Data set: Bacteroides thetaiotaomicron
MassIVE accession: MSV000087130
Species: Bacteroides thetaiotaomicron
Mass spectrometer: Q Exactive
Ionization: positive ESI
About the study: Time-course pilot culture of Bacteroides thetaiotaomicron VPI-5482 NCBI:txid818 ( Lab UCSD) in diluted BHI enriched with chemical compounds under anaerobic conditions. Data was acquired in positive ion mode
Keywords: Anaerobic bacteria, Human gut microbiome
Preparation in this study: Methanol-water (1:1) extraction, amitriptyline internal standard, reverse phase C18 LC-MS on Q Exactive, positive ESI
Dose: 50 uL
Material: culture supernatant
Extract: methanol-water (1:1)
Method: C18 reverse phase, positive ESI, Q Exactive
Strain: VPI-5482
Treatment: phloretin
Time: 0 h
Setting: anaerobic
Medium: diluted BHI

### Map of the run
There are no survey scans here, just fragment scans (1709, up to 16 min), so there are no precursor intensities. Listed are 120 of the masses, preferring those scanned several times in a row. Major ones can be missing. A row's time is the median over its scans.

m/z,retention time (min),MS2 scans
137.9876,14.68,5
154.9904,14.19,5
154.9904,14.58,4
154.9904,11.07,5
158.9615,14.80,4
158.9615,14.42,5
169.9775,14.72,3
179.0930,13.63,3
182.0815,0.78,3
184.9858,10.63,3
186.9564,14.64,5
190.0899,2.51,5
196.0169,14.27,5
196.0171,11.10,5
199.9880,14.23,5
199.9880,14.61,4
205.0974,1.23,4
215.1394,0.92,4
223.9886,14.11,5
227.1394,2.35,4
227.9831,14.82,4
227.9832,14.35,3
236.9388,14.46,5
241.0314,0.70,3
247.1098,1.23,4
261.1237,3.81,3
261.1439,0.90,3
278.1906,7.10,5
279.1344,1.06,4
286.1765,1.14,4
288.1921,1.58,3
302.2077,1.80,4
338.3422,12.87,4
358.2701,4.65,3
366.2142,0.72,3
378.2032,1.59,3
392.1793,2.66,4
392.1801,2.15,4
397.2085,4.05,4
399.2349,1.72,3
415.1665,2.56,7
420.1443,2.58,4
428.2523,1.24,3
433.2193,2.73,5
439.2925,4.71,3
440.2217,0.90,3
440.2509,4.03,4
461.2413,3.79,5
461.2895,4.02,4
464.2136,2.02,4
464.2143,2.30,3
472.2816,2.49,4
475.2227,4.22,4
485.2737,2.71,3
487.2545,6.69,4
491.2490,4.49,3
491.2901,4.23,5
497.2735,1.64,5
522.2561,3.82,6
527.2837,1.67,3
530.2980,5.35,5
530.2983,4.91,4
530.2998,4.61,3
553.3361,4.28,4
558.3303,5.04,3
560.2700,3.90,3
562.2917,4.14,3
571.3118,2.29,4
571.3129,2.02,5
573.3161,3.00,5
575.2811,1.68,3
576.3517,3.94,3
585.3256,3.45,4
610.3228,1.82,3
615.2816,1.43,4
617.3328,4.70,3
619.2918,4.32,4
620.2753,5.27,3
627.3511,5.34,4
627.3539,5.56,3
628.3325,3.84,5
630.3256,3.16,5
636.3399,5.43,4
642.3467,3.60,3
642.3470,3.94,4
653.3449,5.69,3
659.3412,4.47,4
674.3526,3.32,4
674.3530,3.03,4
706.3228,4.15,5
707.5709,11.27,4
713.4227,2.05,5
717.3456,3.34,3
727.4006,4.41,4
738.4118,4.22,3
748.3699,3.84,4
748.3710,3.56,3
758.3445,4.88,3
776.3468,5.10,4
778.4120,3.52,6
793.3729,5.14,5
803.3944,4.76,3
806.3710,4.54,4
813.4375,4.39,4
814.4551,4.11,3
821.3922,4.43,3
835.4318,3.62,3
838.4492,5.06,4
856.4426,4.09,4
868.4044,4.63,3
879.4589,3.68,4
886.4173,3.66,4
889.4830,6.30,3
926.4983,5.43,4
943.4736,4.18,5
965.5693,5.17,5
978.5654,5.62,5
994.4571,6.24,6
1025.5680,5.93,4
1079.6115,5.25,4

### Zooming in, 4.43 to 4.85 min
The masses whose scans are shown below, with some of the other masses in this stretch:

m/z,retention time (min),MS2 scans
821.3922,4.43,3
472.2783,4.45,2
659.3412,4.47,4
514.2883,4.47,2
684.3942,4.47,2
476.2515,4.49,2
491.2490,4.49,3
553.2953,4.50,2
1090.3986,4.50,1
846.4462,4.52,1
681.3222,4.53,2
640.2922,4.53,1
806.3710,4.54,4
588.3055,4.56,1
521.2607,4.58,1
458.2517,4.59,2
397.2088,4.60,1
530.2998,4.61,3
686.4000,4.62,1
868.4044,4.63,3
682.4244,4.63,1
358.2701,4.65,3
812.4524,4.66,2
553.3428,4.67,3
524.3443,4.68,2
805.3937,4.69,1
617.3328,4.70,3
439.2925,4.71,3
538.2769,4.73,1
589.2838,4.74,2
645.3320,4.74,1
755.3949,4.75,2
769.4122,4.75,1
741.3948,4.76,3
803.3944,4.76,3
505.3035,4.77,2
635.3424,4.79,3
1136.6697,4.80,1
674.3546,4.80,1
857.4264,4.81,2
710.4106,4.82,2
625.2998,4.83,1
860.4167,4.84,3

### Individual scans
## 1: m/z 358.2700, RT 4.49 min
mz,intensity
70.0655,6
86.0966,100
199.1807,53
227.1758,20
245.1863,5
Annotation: Ion C18H36N3O4+, likely [M+H]+ of C18H35N3O4; structure open. Estimated probability 0.99.
Assigned peaks:
  70.0655 = C4H8N+
  86.0966 = C5H12N+
  199.1807 = C11H23N2O+
  227.1758 = C12H23N2O2+
  245.1863 = C12H25N2O3+
Structure candidates for C18H35N3O4 [M+H]+, most likely first:
  Leu-leu-leu, CC(C)CC(N)C(=O)NC(CC(C)C)C(=O)NC(CC(C)C)C(=O)O, p=0.15
  Ile-Ile-Ile, CCC(C)C(N)C(=O)NC(C(=O)NC(C(=O)O)C(C)CC)C(C)CC, p=0.04
  something else, p=0.81

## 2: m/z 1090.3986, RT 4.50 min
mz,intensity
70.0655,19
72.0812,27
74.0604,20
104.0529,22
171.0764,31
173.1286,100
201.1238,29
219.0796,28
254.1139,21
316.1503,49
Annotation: By mass alone: 173.1286 C8H17N2O2+, 171.0764 C7H11N2O3+, 74.0604 C3H8NO+, 72.0812 C4H10N+, 70.0655 C4H8N+. No formula scored well. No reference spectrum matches.

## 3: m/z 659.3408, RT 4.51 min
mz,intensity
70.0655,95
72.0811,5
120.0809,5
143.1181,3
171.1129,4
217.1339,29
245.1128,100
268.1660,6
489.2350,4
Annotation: Likely CC(NC(=O)C(N)C(C)C)C(=O)N1CCCC1C(=O)NC(Cc1ccccc1)C(=O)N1CCCC1C(=O)NC(CCC(=O)O)C(=O)O or a close isomer (C32H46N6O9, [M+H]+). Estimated probability 0.74. Class: Carboxylic acids and derivatives.
Assigned peaks:
  70.0655 = C4H8N+
  72.0811 = C4H10N+
  120.0809 = C8H10N+
  171.1129 = C8H15N2O2+
  217.1339 = C13H17N2O+
  245.1128 = C10H17N2O5+
  268.1660 = C13H22N3O3+

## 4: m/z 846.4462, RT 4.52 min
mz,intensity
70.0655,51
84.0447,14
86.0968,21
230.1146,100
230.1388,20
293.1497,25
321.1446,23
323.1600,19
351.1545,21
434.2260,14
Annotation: By mass alone: 86.0968 C5H12N+, 84.0447 C4H6NO+, 70.0655 C4H8N+. No formula scored well. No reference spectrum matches.

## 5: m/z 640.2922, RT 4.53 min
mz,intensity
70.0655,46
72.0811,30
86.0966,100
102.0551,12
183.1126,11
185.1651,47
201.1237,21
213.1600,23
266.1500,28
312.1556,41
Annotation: By mass alone: 102.0551 C4H8NO2+, 86.0966 C5H12N+, 72.0811 C4H10N+, 70.0655 C4H8N+. No formula scored well. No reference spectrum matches.

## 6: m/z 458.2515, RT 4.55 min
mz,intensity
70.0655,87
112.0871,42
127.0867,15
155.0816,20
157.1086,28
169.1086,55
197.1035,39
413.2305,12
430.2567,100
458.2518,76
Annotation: Tentative composition C22H32N7O4+. Estimated probability 0.80. Class: Carboxylic acids and derivatives.
Assigned peaks:
  70.0655 = C4H8N+
  112.0871 = C5H10N3+
  127.0867 = C6H11N2O+
  155.0816 = C7H11N2O2+
  157.1086 = C6H13N4O+
  169.1086 = C7H13N4O+
  197.1035 = C8H13N4O2+
  413.2305 = C21H29N6O3+
  430.2567 = C21H32N7O3+
  458.2518 = C22H32N7O4+ (precursor)
Structure candidates for C22H31N7O4 [M+H]+, most likely first:
  N=C(N)NCCCC1NC(=O)CNC(=O)C2CCCN2C(=O)C(Cc2ccccc2)NC1=O (in silico), p=0.08
  N=C(N)NCCCC1NC(=O)C(Cc2ccccc2)NC(=O)C2CCCN2C(=O)CNC1=O (in silico), p=0.04
  something else, p=0.88

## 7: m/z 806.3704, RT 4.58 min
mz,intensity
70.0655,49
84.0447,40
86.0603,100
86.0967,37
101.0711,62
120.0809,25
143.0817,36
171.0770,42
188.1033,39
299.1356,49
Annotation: By mass alone: 171.0770 C7H11N2O3+, 143.0817 C6H11N2O2+, 120.0809 C8H10N+, 101.0711 C4H9N2O+, 86.0967 C5H12N+, 86.0603 C4H8NO+, 84.0447 C4H6NO+, 70.0655 C4H8N+. No formula scored well. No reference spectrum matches.

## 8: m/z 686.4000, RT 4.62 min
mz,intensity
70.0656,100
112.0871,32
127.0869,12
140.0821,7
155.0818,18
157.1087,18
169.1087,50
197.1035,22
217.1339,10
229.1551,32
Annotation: Tentatively CCC(C)C(NC(=O)C1CCCN1C(=O)C(Cc1ccccc1)NC(=O)C1CCCN1C(=O)CNC(=O)C(N)CCCNC(=N)N)C(=O)O or a related isomer (C33H51N9O7, [M+H]+). Estimated probability 0.60. Class: Polypeptides.
Assigned peaks:
  70.0656 = C4H8N+
  112.0871 = C5H10N3+
  127.0869 = C6H11N2O+
  140.0821 = C6H10N3O+
  155.0818 = C7H11N2O2+
  157.1087 = C6H13N4O+
  169.1087 = C7H13N4O+
  197.1035 = C8H13N4O2+
  217.1339 = C13H17N2O+
  229.1551 = C11H21N2O3+

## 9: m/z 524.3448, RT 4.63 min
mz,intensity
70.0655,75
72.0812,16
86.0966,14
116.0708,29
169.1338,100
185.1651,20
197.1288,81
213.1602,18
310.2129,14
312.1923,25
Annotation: Tentatively CC(C)CC(NC(=O)C(N)C(C)C)C(=O)N1CCCC1C(=O)NC(C(=O)N1CCCC1C(=O)O)C(C)C or a related isomer (C26H45N5O6, [M+H]+). Estimated probability 0.61. Class: Polypeptides.
Assigned peaks:
  70.0655 = C4H8N+
  72.0812 = C4H10N+
  86.0966 = C5H12N+
  116.0708 = C5H10NO2+
  169.1338 = C9H17N2O+
  185.1651 = C10H21N2O+
  197.1288 = C10H17N2O2+
  213.1602 = C11H21N2O2+
  310.2129 = C16H28N3O3+
  312.1923 = C15H26N3O4+

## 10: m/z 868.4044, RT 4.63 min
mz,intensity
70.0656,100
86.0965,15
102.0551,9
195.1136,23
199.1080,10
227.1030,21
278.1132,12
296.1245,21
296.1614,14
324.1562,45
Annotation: Ion C37H58N9O15+, likely [M+H]+ of C37H57N9O15; structure open. Estimated probability 0.87. Class: Polypeptides.
Assigned peaks:
  70.0656 = C4H8N+
  86.0965 = C5H12N+
  102.0551 = C4H8NO2+
  195.1136 = C10H15N2O2+
  199.1080 = C9H15N2O3+
  227.1030 = C10H15N2O4+
  278.1132 = C13H16N3O4+
  296.1245 = C13H18N3O5+

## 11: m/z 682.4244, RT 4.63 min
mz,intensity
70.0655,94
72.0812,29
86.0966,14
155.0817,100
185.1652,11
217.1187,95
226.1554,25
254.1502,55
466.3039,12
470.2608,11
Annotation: By mass alone: 155.0817 C7H11N2O2+, 86.0966 C5H12N+, 72.0812 C4H10N+, 70.0655 C4H8N+. No formula scored well. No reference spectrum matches.

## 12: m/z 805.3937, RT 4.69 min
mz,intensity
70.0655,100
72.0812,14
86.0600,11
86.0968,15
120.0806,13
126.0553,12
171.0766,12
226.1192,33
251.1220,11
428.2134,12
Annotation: Ion C37H57N8O10S+, likely [M+H]+ of C37H56N8O10S; structure open. This scan alone may not settle the call. Estimated probability 0.85.
Assigned peaks:
  70.0655 = C4H8N+
  72.0812 = C4H10N+
  86.0600 = C4H8NO+
  86.0968 = C5H12N+
  120.0806 = C8H10N+
  126.0553 = C6H8NO2+
  171.0766 = C7H11N2O3+
  226.1192 = C10H16N3O3+

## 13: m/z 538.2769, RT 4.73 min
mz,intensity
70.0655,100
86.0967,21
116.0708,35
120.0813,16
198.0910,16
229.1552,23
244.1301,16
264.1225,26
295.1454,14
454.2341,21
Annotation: Tentative composition C26H40N3O9+. Estimated probability 0.58.
Assigned peaks:
  70.0655 = C4H8N+
  86.0967 = C5H12N+
  116.0708 = C5H10NO2+
  120.0813 = C8H10N+
  198.0910 = C13H12NO+
  229.1552 = C11H21N2O3+
  244.1301 = C10H18N3O4+
  264.1225 = C14H18NO4+
  295.1454 = C18H19N2O2+
  454.2341 = C25H32N3O5+
Structure candidates for C26H39N3O9 [M+H]+, most likely first:
  CC(C)CC(NC(=O)C1CCCN1C(=O)C(Cc1ccccc1)NCC(=O)C(O)C(O)C(O)CO)C(=O)O (in silico), p=0.06
  CCC(C)C(NC(=O)C1CCCN1C(=O)C(Cc1ccccc1)NCC(=O)C(O)C(O)C(O)CO)C(=O)O (in silico), p=0.05
  something else, p=0.89

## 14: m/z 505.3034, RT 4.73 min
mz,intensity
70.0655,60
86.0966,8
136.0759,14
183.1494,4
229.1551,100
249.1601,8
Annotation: Tentatively CCC(C)C(NC(=O)C1CCCN1C(=O)C(NC(=O)C(N)Cc1ccc(O)cc1)C(C)CC)C(=O)O or a related isomer (C26H40N4O6, [M+H]+). Estimated probability 0.53.
Assigned peaks:
  70.0655 = C4H8N+
  86.0966 = C5H12N+
  136.0759 = C8H10NO+
  183.1494 = C10H19N2O+
  229.1551 = C11H21N2O3+
  249.1601 = C14H21N2O2+

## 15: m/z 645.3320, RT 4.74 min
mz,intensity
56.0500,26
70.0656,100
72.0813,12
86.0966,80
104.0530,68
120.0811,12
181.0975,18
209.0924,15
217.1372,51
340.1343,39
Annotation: Tentative composition C28H49N6O9S+. Estimated probability 0.59.
Assigned peaks:
  56.0500 = C3H6N+
  70.0656 = C4H8N+
  72.0813 = C4H10N+
  86.0966 = C5H12N+
  104.0530 = C4H10NS+
  120.0811 = C8H10N+
  181.0975 = C9H13N2O2+
  209.0924 = C10H13N2O3+
  217.1372 = C10H21N2OS+
Structure candidates for C28H48N6O9S [M+H]+, most likely first:
  CCC(C)C(NC(=O)C(CCSC)NC(=O)C1CCCN1C(=O)C(N)CCC(=O)O)C(=O)NCC(=O)NC(C(=O)O)C(C)C, p=0.19
  something else, p=0.81

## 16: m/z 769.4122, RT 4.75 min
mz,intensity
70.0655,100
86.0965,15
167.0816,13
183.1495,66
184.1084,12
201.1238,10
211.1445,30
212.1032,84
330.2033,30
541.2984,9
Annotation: Ion C34H57N8O12+, likely [M+H]+ of C34H56N8O12; structure open. Estimated probability 0.80.
Assigned peaks:
  70.0655 = C4H8N+
  86.0965 = C5H12N+
  167.0816 = C8H11N2O2+
  183.1495 = C10H19N2O+
  184.1084 = C8H14N3O2+
  201.1238 = C9H17N2O3+
  211.1445 = C11H19N2O2+
  212.1032 = C9H14N3O3+

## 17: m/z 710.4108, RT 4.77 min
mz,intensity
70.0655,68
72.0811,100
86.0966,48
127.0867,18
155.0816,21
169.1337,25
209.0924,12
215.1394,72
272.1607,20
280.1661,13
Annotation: Likely CC(C)CC(NC(=O)C(NC(=O)C1CCCN1C(=O)C(N)CCC(=O)O)C(C)C)C(=O)NCC(=O)N1CCCC1C(=O)NC(C(=O)O)C(C)C or a close isomer (C33H55N7O10, [M+H]+). Estimated probability 0.74.
Assigned peaks:
  70.0655 = C4H8N+
  72.0811 = C4H10N+
  86.0966 = C5H12N+
  127.0867 = C6H11N2O+
  155.0816 = C7H11N2O2+
  169.1337 = C9H17N2O+
  209.0924 = C10H13N2O3+
  215.1394 = C10H19N2O3+
  272.1607 = C12H22N3O4+
  280.1661 = C14H22N3O3+

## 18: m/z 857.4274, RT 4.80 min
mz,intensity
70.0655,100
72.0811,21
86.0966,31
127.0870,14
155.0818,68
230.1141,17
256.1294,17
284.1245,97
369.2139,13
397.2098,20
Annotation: By mass alone: 155.0818 C7H11N2O2+, 127.0870 C6H11N2O+, 86.0966 C5H12N+, 72.0811 C4H10N+, 70.0655 C4H8N+. No formula scored well. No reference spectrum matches.

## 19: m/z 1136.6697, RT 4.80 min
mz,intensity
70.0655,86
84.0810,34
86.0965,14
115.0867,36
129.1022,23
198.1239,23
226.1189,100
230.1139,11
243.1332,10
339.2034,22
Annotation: By mass alone: 129.1022 C6H13N2O+, 115.0867 C5H11N2O+, 86.0965 C5H12N+, 84.0810 C5H10N+, 70.0655 C4H8N+. No formula scored well. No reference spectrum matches.

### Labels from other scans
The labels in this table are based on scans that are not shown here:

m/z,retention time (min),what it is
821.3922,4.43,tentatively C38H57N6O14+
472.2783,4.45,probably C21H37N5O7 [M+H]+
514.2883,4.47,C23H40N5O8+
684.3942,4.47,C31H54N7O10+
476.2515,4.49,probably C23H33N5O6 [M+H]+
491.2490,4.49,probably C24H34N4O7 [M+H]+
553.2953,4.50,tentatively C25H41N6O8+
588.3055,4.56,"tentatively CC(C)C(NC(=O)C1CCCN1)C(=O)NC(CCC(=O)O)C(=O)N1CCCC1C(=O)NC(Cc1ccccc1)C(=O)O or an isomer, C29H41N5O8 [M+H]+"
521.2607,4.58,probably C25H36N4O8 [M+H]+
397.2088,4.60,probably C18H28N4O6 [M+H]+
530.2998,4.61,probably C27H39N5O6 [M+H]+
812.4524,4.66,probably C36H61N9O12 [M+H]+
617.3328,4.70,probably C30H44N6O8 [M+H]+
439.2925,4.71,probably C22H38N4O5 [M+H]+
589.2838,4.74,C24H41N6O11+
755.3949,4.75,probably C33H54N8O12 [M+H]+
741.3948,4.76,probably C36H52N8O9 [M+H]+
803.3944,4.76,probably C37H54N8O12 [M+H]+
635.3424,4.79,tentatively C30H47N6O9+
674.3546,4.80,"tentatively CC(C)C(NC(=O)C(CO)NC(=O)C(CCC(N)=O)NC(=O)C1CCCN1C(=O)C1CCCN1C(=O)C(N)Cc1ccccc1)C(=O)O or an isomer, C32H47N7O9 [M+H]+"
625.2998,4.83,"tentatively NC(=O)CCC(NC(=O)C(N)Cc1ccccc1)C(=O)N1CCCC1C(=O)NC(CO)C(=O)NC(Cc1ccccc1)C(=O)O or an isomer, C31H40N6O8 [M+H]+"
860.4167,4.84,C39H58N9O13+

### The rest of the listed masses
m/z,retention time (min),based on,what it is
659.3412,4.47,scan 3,"likely CC(NC(=O)C(N)C(C)C)C(=O)N1CCCC1C(=O)NC(Cc1ccccc1)C(=O)N1CCCC1C(=O)NC(CCC(=O)O)C(=O)O or an isomer, C32H46N6O9 [M+H]+"
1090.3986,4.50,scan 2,no label
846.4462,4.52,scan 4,no label
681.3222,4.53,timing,probably [M+Na]+ of the molecule that gives 659.3412 (C32H46N6O9)
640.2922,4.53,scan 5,no label
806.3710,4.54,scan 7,no label
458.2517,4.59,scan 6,tentatively C22H32N7O4+
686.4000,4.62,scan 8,"tentatively CCC(C)C(NC(=O)C1CCCN1C(=O)C(Cc1ccccc1)NC(=O)C1CCCN1C(=O)CNC(=O)C(N)CCCNC(=N)N)C(=O)O or an isomer, C33H51N9O7 [M+H]+"
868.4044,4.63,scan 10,probably C37H57N9O15 [M+H]+
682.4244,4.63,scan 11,no label
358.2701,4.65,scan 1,probably C18H35N3O4 [M+H]+
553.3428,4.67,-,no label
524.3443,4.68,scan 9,"tentatively CC(C)CC(NC(=O)C(N)C(C)C)C(=O)N1CCCC1C(=O)NC(C(=O)N1CCCC1C(=O)O)C(C)C or an isomer, C26H45N5O6 [M+H]+"
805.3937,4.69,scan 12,probably C37H56N8O10S [M+H]+
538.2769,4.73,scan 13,tentatively C26H40N3O9+
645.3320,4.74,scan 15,tentatively C28H49N6O9S+
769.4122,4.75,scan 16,probably C34H56N8O12 [M+H]+
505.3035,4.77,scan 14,"tentatively CCC(C)C(NC(=O)C1CCCN1C(=O)C(NC(=O)C(N)Cc1ccc(O)cc1)C(C)CC)C(=O)O or an isomer, C26H40N4O6 [M+H]+"
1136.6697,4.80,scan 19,no label
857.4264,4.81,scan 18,no label
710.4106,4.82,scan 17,"likely CC(C)CC(NC(=O)C(NC(=O)C1CCCN1C(=O)C(N)CCC(=O)O)C(C)C)C(=O)NCC(=O)N1CCCC1C(=O)NC(C(=O)O)C(C)C or an isomer, C33H55N7O10 [M+H]+"

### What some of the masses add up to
- At 4.47 min, 2 masses probably come from one molecule, likely CC(NC(=O)C(N)C(C)C)C(=O)N1CCCC1C(=O)NC(Cc1ccccc1)C(=O)N1CCCC1C(=O)NC(CCC(=O)O)C(=O)O or an isomer (C32H46N6O9): 659.3412 [M+H]+ and 681.3222 [M+Na]+.